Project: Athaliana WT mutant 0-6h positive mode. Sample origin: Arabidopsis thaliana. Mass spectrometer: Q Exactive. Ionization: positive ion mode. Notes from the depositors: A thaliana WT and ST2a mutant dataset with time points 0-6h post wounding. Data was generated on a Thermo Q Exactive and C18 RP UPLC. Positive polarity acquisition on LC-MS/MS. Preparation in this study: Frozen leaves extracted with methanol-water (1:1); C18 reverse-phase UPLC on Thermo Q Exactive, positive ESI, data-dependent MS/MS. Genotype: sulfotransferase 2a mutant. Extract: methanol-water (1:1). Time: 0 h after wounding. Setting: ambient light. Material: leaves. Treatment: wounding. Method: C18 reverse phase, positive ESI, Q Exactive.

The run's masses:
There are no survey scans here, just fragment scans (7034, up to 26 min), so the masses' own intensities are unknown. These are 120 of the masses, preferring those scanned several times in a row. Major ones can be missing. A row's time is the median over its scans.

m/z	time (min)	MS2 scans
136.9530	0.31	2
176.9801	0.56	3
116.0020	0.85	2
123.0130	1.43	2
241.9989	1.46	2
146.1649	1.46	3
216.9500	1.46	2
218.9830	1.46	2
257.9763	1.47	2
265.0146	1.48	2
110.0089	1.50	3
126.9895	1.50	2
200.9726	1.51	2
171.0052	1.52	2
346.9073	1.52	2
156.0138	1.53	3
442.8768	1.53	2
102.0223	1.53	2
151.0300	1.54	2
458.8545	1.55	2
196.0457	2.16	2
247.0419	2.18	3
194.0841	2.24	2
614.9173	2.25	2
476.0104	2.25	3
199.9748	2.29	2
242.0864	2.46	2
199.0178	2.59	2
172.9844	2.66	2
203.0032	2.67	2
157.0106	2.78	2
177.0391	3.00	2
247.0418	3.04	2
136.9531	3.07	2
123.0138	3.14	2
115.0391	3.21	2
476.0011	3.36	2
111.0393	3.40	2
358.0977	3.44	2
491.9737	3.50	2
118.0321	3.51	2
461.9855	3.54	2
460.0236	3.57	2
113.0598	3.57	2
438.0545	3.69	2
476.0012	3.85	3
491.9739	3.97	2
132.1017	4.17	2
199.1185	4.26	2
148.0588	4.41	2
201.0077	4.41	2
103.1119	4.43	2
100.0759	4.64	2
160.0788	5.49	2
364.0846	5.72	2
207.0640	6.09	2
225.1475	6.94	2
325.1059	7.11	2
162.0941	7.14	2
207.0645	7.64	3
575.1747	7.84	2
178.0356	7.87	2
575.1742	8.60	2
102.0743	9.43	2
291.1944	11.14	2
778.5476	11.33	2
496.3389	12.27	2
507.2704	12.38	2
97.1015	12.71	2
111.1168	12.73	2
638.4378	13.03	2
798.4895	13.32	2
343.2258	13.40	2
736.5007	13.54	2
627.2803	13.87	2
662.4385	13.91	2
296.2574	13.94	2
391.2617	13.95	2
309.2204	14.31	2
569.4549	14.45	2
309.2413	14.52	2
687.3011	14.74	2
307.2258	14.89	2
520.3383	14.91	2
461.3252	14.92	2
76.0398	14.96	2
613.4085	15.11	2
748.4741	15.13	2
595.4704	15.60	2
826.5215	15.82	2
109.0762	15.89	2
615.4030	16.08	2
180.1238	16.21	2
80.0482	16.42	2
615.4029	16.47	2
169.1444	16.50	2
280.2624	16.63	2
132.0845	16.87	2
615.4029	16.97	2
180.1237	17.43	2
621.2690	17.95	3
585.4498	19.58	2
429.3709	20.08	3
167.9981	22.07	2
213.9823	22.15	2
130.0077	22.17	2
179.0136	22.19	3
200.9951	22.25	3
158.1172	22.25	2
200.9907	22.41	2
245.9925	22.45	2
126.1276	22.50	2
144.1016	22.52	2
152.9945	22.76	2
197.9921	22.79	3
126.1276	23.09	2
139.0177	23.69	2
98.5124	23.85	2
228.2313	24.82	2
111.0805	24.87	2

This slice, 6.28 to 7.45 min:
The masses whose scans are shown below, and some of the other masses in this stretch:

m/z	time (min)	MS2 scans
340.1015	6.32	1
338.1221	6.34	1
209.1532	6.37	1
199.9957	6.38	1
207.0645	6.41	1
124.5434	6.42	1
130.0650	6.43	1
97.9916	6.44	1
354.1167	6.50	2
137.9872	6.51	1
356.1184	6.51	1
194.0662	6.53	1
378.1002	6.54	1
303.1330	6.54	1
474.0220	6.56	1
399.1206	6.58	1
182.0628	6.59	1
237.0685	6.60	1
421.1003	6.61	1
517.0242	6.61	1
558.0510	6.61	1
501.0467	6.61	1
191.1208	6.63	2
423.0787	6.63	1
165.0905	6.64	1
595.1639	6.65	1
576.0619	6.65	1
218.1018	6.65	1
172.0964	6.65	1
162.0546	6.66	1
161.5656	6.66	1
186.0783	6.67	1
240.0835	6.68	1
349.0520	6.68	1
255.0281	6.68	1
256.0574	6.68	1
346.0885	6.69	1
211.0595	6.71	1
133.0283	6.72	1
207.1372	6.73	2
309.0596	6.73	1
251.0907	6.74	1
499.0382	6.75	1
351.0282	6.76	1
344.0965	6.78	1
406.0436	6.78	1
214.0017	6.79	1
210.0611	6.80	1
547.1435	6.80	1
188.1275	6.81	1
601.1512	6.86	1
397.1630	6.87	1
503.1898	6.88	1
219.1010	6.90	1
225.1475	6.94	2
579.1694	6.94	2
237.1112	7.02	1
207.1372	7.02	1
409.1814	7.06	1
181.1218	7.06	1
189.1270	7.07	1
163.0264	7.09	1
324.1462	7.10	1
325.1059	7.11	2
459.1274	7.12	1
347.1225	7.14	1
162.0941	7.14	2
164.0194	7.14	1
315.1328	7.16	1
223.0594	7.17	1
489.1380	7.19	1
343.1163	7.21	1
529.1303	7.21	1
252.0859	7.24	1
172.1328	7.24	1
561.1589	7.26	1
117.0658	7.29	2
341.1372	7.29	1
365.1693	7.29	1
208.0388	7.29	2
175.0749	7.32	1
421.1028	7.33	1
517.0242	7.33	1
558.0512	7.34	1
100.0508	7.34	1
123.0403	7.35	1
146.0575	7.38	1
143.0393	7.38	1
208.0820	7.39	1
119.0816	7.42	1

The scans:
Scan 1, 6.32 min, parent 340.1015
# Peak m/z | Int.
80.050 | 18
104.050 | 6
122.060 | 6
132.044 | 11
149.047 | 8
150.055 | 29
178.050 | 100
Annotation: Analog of Esculin (O=c1ccc2cc(OC3OC(CO)C(O)C(O)C3O)c(O)cc2o1); mass difference -0.9840, +HN -O. So [M+H]+ of C15H17NO8. The link is tentative.
Assigned peaks:
  178.050 = C9H8NO3+
  150.055 = C8H8NO2+
  132.044 = C8H6NO+
  122.060 = C7H8NO+
  104.050 = C7H6N+

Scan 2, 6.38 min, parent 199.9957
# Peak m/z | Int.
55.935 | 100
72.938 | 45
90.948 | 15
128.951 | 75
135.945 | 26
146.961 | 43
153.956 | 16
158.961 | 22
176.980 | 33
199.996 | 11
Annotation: Reads as inorganic or metal-containing ion.

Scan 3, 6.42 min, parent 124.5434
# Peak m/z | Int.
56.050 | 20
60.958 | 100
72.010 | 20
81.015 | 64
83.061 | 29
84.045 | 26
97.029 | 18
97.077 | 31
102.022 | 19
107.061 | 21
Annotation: No annotation.

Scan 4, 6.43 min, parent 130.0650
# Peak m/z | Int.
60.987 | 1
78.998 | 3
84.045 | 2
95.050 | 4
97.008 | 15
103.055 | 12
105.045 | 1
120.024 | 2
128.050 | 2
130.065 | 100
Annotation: The ion is C9H8N+.

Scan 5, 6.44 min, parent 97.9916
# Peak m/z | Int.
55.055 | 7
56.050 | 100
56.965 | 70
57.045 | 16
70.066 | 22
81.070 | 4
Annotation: No annotation.

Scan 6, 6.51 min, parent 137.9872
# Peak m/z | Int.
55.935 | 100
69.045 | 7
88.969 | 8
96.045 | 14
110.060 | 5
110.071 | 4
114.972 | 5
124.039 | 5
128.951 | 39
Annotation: Reads as inorganic or metal-containing ion.

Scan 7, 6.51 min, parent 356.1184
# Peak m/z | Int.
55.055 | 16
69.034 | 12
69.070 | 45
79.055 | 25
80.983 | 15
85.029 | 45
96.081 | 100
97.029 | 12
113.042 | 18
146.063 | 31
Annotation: Likely formula C13H25NO6S2 ([M+H]+, ion C13H26NO6S2+).
Assigned peaks:
  146.063 = C6H12NOS+
  113.042 = C6H9S+
  97.029 = C5H5O2+
  96.081 = C6H10N+
  85.029 = C4H5O2+
  80.983 = CH5S2+
  79.055 = C6H7+
  69.070 = C5H9+
  69.034 = C4H5O+
  55.055 = C4H7+
Ranked candidates for C13H25NO6S2 [M+H]+:
  5-Methylthiopentyldesulfoglucosinolate, CSCCCCCC(=NO)SC1OC(CO)C(O)C(O)C1O (55%)
  C[S+]([O-])CCCCCC(=N)SC1OC(CO)C(O)C(O)C1O (4%)
  not listed (41%)

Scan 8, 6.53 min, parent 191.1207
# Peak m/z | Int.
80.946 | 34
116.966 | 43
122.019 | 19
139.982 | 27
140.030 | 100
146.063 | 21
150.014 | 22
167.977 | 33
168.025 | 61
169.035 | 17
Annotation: Neutral losses: C2H7N to 146.063.

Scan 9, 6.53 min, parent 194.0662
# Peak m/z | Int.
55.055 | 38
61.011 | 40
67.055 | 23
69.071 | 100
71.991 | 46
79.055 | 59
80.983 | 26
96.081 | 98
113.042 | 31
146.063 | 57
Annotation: Tentative composition C7H16NOS2+.
Assigned peaks:
  146.063 = C6H12NOS+ loss of CH4S
  113.042 = C6H9S+
  96.081 = C6H10N+
  80.983 = CH5S2+
  79.055 = C6H7+
  71.991 = C2H2NS+
  69.071 = C5H9+
  67.055 = C5H7+
  61.011 = C2H5S+
  55.055 = C4H7+
Ranked candidates for C7H15NOS2 [M+H]+:
  N-hydroxy-6-methylsulfanylhexanethioamide, CSCCCCCC(=S)NO (6%)
  CSCCCCCC(=N)SO (in silico) (6%)
  not listed (88%)

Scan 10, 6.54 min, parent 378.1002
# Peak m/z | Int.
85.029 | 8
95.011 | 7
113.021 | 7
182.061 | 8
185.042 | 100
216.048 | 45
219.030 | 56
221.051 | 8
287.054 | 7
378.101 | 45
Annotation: Comes out with scan 7, and together they fit one molecule, C13H25NO6S2, as [M+H]+ there and [M+Na]+ here. [M+Na]+ of C13H25NO6S2; a weak lead is 5-Methylthiopentyldesulfoglucosinolate, CSCCCCCC(=NO)SC1OC(CO)C(O)C(O)C1O or something close to it. Likely class: Organooxygen compounds.
Assigned peaks:
  378.101 = C13H25NNaO6S2+ (precursor)
  113.021 = C3H6NaO3+
  95.011 = C3H4NaO2+
  85.029 = C4H5O2+
Ranked candidates for C13H25NO6S2 [M+Na]+:
  5-Methylthiopentyldesulfoglucosinolate, CSCCCCCC(=NO)SC1OC(CO)C(O)C(O)C1O (46%)
  not listed (54%)

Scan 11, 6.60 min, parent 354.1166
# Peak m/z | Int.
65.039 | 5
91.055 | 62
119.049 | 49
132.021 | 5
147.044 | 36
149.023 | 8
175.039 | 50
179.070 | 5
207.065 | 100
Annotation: The ion is C16H20NO8+.
Assigned peaks:
  207.065 = C11H11O4+
  179.070 = C10H11O3+
  175.039 = C10H7O3+
  149.023 = C8H5O3+
  147.044 = C9H7O2+
  119.049 = C8H7O+
  91.055 = C7H7+
  65.039 = C5H5+

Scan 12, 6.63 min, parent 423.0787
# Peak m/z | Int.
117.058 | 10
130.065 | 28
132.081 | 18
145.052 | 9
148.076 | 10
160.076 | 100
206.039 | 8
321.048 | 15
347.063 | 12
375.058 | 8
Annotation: The ion is best explained as C15H13F2N8O3S+.
Assigned peaks:
  375.058 = C14H9F2N8OS+ loss of CH4O2
  347.063 = C13H9F2N8S+ loss of C2H4O3
  321.048 = C11H7F2N8S+
  160.076 = C10H10NO+
  148.076 = C9H10NO+
  132.081 = C9H10N+
  130.065 = C9H8N+

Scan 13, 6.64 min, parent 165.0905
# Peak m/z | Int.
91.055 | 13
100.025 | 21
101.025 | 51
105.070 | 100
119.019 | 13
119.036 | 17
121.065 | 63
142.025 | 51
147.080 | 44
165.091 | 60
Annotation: The ion is C10H13O2+. Possibly formed in the source.
Assigned peaks:
  165.091 = C10H13O2+ (precursor)
  147.080 = C10H11O+ loss of H2O
  121.065 = C8H9O+ loss of C2H4O
  105.070 = C8H9+ loss of C2H4O2
  91.055 = C7H7+ loss of C3H6O2

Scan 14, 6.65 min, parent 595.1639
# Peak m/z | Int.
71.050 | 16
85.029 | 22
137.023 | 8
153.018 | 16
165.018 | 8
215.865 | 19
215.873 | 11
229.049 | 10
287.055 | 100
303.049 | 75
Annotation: The ion is C27H31O15+.

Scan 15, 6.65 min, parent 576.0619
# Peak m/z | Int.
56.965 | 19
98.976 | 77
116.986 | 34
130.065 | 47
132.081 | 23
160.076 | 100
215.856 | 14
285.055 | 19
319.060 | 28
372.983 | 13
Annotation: By mass alone: 132.081 C9H10N+, 130.065 C9H8N+.

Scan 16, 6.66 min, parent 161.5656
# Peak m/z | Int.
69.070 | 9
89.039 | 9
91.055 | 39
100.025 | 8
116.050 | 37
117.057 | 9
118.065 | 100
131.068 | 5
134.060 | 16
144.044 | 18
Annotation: Not annotated.

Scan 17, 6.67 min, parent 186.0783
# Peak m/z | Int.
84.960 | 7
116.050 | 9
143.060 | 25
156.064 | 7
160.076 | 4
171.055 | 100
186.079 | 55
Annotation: Probably not a sample metabolite as such: calcium adduct ion, CaC5H14N4O+.

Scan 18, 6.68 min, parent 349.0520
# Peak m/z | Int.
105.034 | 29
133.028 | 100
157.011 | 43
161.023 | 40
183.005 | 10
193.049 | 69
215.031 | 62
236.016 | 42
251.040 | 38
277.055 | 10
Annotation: [M+Na]+ of C14H14O9; a weak lead is COc1cc(C=CC(=O)OC(CC(=O)O)C(=O)O)cc(O)c1O or something close to it.
Assigned peaks:
  277.055 = C10H13O9+ loss of C4HNa
  251.040 = C8H11O9+ loss of C6H3Na
  236.016 = C7H8O9+•
  215.031 = C10H8NaO4+
  193.049 = C10H9O4+
  161.023 = C9H5O3+
  157.011 = C4H6NaO5+
  133.028 = C8H5O2+
  105.034 = C7H5O+
Ranked candidates for C14H14O9 [M+Na]+:
  COc1cc(C=CC(=O)OC(CC(=O)O)C(=O)O)cc(O)c1O (26%)
  not listed (74%)

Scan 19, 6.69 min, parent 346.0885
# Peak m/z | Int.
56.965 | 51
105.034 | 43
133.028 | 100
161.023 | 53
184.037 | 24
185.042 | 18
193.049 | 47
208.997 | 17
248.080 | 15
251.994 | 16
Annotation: Probably not a sample metabolite as such: calcium adduct ion, CaC8H22N2O10+.

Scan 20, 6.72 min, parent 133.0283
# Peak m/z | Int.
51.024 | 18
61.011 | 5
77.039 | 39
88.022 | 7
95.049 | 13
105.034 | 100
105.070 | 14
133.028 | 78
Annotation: The ion is C8H5O2+.
Assigned peaks:
  133.028 = C8H5O2+ (precursor)
  105.034 = C7H5O+ loss of CO
  77.039 = C6H5+ loss of C2O2
  51.024 = C4H3+ loss of C4H2O2
Ranked candidates:
  2-carboxybenzaldehyde, O=Cc1ccccc1C(=O)O as [M+H-H2O]+ (3%)
  pentalene-1,6-dione, O=c1ccc2ccc(=O)c1=2 as [M+H]+ (3%)
  bicyclo[4.2.0]octa-1(8),3,5-triene-2,7-dione, O=c1cccc2c(=O)cc1-2 as [M+H]+ (3%)
  pentalene-1,4-dione, O=c1ccc2c(=O)ccc1=2 as [M+H]+ (3%)
  not listed (88%)

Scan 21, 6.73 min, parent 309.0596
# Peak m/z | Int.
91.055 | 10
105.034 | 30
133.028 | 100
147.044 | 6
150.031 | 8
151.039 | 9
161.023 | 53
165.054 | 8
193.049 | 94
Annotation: Appears at about the same time as scan 18, and together they fit one molecule, C14H14O9, as [M+Na]+ there and [M+H-H2O]+ here. That would make the ion C14H13O8+.
Assigned peaks:
  193.049 = C10H9O4+
  165.054 = C9H9O3+
  161.023 = C9H5O3+
  151.039 = C8H7O3+
  147.044 = C9H7O2+
  133.028 = C8H5O2+
  105.034 = C7H5O+
  91.055 = C7H7+
Ranked candidates:
  COc1cc(C=CC(=O)OC(=O)C=CC(=O)O)cc(O)c1O as [M+H]+ (in silico) (11%)
  COc1cc(C=CC(=O)OC(CC(=O)O)C(=O)O)cc(O)c1O as [M+H-H2O]+ (9%)
  not listed (80%)

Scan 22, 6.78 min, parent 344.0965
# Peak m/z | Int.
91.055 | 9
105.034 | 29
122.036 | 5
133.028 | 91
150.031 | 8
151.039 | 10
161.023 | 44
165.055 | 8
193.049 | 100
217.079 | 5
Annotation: [M+NH4]+ of C14H14O9; a weak lead is COc1cc(C=CC(=O)OC(CC(=O)O)C(=O)O)cc(O)c1O or something close to it. Likely class: Cinnamic acids and derivatives.
Assigned peaks:
  193.049 = C10H9O4+
  165.055 = C9H9O3+
  161.023 = C9H5O3+
  151.039 = C8H7O3+
  133.028 = C8H5O2+
  105.034 = C7H5O+
  91.055 = C7H7+
Ranked candidates for C14H14O9 [M+NH4]+:
  COc1cc(C=CC(=O)OC(CC(=O)O)C(=O)O)cc(O)c1O (43%)
  not listed (57%)

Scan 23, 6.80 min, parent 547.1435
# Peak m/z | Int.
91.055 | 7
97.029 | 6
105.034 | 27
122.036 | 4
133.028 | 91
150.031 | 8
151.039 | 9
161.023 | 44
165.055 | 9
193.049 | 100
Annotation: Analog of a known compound (COc1ccc(C=CC(=O)OC2C(O)CC(O)(C(=O)O)CC2OC(=O)C=Cc2ccc(O)c(O)c2)cc1O); mass difference +15.9949, +O. Formula C26H26O13, [M+H]+. Likely change: an extra oxygen (hydroxylated or oxidized form). The scaffold is a hypothesis.
Assigned peaks:
  193.049 = C10H9O4+
  165.055 = C9H9O3+
  161.023 = C9H5O3+
  151.039 = C8H7O3+
  133.028 = C8H5O2+
  105.034 = C7H5O+
  91.055 = C7H7+

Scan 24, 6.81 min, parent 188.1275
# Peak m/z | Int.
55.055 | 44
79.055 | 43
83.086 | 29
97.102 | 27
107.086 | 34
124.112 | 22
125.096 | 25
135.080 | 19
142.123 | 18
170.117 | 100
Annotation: Likely formula C9H17NO3 ([M+H]+, ion C9H18NO3+). Likely class: Fatty Acyls.
Assigned peaks:
  170.117 = C9H16NO2+ loss of H2O
  142.123 = C8H16NO+ loss of CH2O2
  135.080 = C9H11O+ loss of 2 H2O + NH3
  125.096 = C8H13O+ loss of CH5NO2
  124.112 = C8H14N+ loss of CH2O2 + H2O
  107.086 = C8H11+
  97.102 = C7H13+ loss of C2H5NO3
  83.086 = C6H11+
  79.055 = C6H7+
  55.055 = C4H7+
Ranked candidates for C9H17NO3 [M+H]+:
  9-amino-9-oxononanoic acid, NC(=O)CCCCCCCC(=O)O (33%)
  not listed (67%)

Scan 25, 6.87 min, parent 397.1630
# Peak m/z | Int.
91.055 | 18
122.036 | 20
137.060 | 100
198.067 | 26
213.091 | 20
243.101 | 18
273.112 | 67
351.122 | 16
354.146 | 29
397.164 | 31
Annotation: The ion is C23H25O6+.
Assigned peaks:
  397.164 = C23H25O6+ (precursor)
  213.091 = C14H13O2+
  198.067 = C13H10O2+•
  137.060 = C8H9O2+
  122.036 = C7H6O2+•
  91.055 = C7H7+

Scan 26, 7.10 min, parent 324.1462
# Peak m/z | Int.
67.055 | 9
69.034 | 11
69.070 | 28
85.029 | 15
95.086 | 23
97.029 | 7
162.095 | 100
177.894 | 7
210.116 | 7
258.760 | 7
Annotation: Likely formula C13H25NO6S ([M+H]+, ion C13H26NO6S+). Likely class: Organooxygen compounds.
Assigned peaks:
  210.116 = C8H20NO3S+
  162.095 = C7H16NOS+
  97.029 = C5H5O2+
  95.086 = C7H11+
  85.029 = C4H5O2+
  69.070 = C5H9+
  69.034 = C4H5O+
  67.055 = C5H7+
Ranked candidates for C13H25NO6S [M+H]+:
  CCCCCCC(=NO)SC1OC(CO)C(O)C(O)C1O (in silico) (9%)
  CC(C)CCCC(=NO)SC1OC(CO)C(O)C(O)C1O (in silico) (3%)
  not listed (88%)

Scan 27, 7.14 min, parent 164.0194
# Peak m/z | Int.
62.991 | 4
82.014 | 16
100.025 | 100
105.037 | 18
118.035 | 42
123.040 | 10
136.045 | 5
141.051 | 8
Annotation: Tentative composition C5H10NOS2+. The call may need more than this one scan.

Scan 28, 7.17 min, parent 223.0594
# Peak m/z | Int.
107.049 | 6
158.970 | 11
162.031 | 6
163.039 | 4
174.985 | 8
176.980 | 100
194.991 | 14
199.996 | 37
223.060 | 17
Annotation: Tentative composition C11H11O5+. This ion alone may not settle the call. Some main peaks are unassigned, so the spectrum may be mixed.

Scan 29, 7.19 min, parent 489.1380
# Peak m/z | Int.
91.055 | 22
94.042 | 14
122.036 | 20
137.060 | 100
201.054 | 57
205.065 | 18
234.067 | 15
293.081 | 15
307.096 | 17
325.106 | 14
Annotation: Likely formula C24H24O11 ([M+H]+, ion C24H25O11+). Likely class: 2-arylbenzofuran flavonoids.
Assigned peaks:
  293.081 = C18H13O4+
  205.065 = C15H9O+
  201.054 = C12H9O3+
  137.060 = C8H9O2+
  122.036 = C7H6O2+•
  94.042 = C6H6O+•
  91.055 = C7H7+
Ranked candidates for C24H24O11 [M+H]+:
  COc1cc(C2Oc3c(OC)cc(C=CC(=O)OC(CC(=O)O)C(=O)O)cc3C2CO)ccc1O (55%)
  not listed (45%)

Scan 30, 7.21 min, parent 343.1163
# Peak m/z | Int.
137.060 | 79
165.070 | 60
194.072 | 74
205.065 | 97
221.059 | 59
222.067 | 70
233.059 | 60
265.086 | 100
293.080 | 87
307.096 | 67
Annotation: Likely formula C19H18O6 ([M+H]+, ion C19H19O6+).
Assigned peaks:
  307.096 = C19H15O4+ loss of 2 H2O
  233.059 = C16H9O2+
  222.067 = C15H10O2+•
  221.059 = C15H9O2+
  205.065 = C15H9O+
  194.072 = C14H10O+•
  165.070 = C13H9+
  137.060 = C8H9O2+
Ranked candidates for C19H18O6 [M+H]+:
  Decarboxylated 8,5'-diferulic acid, COc1cc(C=Cc2cc(C=CC(=O)O)cc(OC)c2O)ccc1O (6%)
  COc1cc(C=Cc2cc(O)c(OC)cc2C=CC(=O)O)ccc1O (6%)
  not listed (88%)

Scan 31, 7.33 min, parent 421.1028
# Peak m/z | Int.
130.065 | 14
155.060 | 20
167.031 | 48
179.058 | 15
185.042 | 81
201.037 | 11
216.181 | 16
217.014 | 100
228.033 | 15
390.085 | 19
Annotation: Likely formula C17H22N2O7S ([M+Na]+, ion C17H22N2NaO7S+).
Assigned peaks:
  228.033 = C9H10NO4S+
  179.058 = C10H8N2Na+
  167.031 = C6H8NaO4+
  155.060 = C10H7N2+
  130.065 = C9H8N+
Ranked candidates for C17H22N2O7S [M+Na]+:
  COn1cc(CC(=NO)SC2OC(CO)C(O)C(O)C2O)c2ccccc21 (in silico) (20%)
  not listed (80%)

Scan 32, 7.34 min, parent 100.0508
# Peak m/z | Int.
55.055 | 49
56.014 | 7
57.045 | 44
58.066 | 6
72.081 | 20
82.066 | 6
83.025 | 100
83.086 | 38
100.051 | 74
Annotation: Tentative composition C3H6N3O+.
Assigned peaks:
  100.051 = C3H6N3O+ (precursor)
  83.025 = C3H3N2O+ loss of NH3
  57.045 = C2H5N2+ loss of HNCO
  56.014 = C2H2NO+ loss of CH4N2

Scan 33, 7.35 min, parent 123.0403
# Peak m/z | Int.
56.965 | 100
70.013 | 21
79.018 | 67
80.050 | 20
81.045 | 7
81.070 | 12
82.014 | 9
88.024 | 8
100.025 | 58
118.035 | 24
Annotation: No confident match or formula.

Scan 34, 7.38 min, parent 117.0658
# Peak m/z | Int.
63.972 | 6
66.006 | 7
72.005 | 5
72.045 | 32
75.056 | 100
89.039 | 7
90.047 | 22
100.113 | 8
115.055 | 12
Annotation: Neutral losses: C2H2O to 75.056, CH3NO to 72.045. By mass alone: 75.056 C2H7N2O+, 72.045 C3H6NO+. Ranked ion formulas (unconfirmed): C4H9N2O2+ 0.19.

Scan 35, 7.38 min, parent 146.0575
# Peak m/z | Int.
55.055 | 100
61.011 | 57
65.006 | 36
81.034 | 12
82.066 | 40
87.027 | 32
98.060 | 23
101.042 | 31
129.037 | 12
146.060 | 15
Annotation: By mass alone: 98.060 C5H8NO+, 82.066 C5H8N+, 81.034 C5H5O+, 55.055 C4H7+.

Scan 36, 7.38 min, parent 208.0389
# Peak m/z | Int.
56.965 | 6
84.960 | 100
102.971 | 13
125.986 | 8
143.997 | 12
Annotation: Reads as inorganic or metal-containing ion.

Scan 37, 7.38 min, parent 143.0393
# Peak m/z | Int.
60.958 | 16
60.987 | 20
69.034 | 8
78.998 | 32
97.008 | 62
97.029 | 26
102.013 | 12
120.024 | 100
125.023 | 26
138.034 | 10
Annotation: By mass alone: 69.034 C4H5O+.

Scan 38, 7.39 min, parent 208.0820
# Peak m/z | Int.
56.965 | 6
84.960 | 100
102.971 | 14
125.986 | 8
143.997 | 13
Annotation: Tentative composition C8H18NOS2+. The call may need more than this one scan. Some main peaks are unassigned, so the spectrum may be mixed.

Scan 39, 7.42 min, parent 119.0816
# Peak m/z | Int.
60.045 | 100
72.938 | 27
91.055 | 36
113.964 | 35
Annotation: Tentative composition C4H11N2O2+.
Assigned peaks:
  60.045 = C2H6NO+ loss of C2H5NO

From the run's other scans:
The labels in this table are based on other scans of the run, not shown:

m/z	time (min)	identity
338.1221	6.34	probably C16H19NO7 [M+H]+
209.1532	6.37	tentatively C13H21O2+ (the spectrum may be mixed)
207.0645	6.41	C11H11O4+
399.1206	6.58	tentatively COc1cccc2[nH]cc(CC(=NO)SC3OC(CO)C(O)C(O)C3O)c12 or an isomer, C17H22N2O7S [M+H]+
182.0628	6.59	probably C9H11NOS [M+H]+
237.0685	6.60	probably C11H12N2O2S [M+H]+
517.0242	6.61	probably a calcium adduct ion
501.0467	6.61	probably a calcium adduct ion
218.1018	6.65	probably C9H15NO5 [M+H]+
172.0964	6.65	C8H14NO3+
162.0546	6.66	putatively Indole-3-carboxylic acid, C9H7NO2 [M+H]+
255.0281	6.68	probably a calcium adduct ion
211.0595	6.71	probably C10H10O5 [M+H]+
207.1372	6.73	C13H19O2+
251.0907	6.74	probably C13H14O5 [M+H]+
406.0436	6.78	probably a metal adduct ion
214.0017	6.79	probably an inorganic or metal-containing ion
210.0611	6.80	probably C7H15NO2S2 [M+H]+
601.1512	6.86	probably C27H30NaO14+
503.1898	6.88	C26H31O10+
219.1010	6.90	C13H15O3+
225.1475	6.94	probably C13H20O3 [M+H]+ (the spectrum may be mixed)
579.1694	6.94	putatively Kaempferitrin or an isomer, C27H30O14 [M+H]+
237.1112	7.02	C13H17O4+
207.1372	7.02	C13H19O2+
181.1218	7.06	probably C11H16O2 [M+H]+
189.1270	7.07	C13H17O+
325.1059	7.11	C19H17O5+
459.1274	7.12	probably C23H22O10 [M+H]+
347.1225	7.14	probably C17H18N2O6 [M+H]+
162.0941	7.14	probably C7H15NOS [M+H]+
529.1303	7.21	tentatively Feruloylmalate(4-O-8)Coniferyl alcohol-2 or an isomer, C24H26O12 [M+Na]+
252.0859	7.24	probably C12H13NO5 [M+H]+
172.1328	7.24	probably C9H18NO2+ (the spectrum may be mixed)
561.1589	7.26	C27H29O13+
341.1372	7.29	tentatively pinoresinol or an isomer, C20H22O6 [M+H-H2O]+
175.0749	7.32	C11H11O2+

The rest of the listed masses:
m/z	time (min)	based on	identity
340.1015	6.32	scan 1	probably C15H17NO8 [M+H]+
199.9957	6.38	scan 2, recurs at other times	probably an inorganic or metal-containing ion (perhaps background, or a peak's tail)
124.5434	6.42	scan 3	not assigned
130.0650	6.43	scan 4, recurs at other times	probably C9H8N+ (perhaps background, or a peak's tail)
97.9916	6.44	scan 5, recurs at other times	not assigned (perhaps background, or a peak's tail)
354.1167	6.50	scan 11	C16H20NO8+
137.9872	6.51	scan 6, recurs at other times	probably an inorganic or metal-containing ion (perhaps background, or a peak's tail)
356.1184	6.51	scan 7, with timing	probably [M+H]+ of the molecule that gives 378.1002 (tentatively 5-Methylthiopentyldesulfoglucosinolate or an isomer)
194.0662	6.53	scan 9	tentatively C7H16NOS2+
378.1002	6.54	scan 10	tentatively 5-Methylthiopentyldesulfoglucosinolate or an isomer, C13H25NO6S2 [M+Na]+
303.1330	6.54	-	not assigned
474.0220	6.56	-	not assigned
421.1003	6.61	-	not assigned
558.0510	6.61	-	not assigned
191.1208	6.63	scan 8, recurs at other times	not assigned (perhaps background, or a peak's tail)
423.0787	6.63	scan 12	C15H13F2N8O3S+
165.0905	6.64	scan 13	C10H13O2+
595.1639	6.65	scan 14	probably C27H31O15+
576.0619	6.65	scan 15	not assigned
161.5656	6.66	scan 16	not assigned
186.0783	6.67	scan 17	probably a calcium adduct ion
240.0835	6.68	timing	probably [M+Na]+ of the molecule that gives 218.1018 (C9H15NO5)
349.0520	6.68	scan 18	tentatively COc1cc(C=CC(=O)OC(CC(=O)O)C(=O)O)cc(O)c1O or an isomer, C14H14O9 [M+Na]+
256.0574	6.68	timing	probably [M+K]+ of the molecule that gives 218.1018 (C9H15NO5)
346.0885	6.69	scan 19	probably a calcium adduct ion
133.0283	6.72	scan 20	C8H5O2+
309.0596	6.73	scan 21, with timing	probably [M+H-H2O]+ of the molecule that gives 344.0965 (tentatively COc1cc(C=CC(=O)OC(CC(=O)O)C(=O)O)cc(O)c1O or an isomer)
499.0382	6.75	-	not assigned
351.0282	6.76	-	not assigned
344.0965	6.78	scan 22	tentatively COc1cc(C=CC(=O)OC(CC(=O)O)C(=O)O)cc(O)c1O or an isomer, C14H14O9 [M+NH4]+
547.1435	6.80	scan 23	probably C26H26O13 [M+H]+
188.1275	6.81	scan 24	probably C9H17NO3 [M+H]+
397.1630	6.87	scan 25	C23H25O6+
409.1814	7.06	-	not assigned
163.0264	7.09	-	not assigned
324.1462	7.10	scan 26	probably C13H25NO6S [M+H]+
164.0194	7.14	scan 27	tentatively C5H10NOS2+
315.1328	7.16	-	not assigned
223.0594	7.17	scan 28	tentatively C11H11O5+ (the spectrum may be mixed)
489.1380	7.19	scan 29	probably C24H24O11 [M+H]+
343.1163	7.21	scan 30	probably C19H18O6 [M+H]+
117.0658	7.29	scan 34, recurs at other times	not assigned (perhaps background, or a peak's tail)
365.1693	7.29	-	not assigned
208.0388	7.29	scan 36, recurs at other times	probably an inorganic or metal-containing ion (perhaps background, or a peak's tail)
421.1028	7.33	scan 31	probably C17H22N2O7S [M+Na]+
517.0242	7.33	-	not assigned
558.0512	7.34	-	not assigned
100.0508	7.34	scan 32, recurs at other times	tentatively C3H6N3O+ (perhaps background, or a peak's tail)
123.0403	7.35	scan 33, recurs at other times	not assigned (perhaps background, or a peak's tail)
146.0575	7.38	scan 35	not assigned
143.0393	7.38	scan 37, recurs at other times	not assigned (perhaps background, or a peak's tail)
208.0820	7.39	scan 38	tentatively C8H18NOS2+ (the spectrum may be mixed)
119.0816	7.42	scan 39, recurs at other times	tentatively C4H11N2O2+ (perhaps background, or a peak's tail)

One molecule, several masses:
- At 6.54 min, 2 masses probably come from one molecule, tentatively 5-Methylthiopentyldesulfoglucosinolate or an isomer (C13H25NO6S2): 378.1002 [M+Na]+ and 356.1184 [M+H]+.
- At 6.65 min, 3 masses probably come from one molecule, C9H15NO5: 218.1018 [M+H]+, 240.0835 [M+Na]+ and 256.0574 [M+K]+.
- At 6.78 min, 2 masses probably come from one molecule, tentatively COc1cc(C=CC(=O)OC(CC(=O)O)C(=O)O)cc(O)c1O or an isomer (C14H14O9): 344.0965 [M+NH4]+ and 309.0596 [M+H-H2O]+.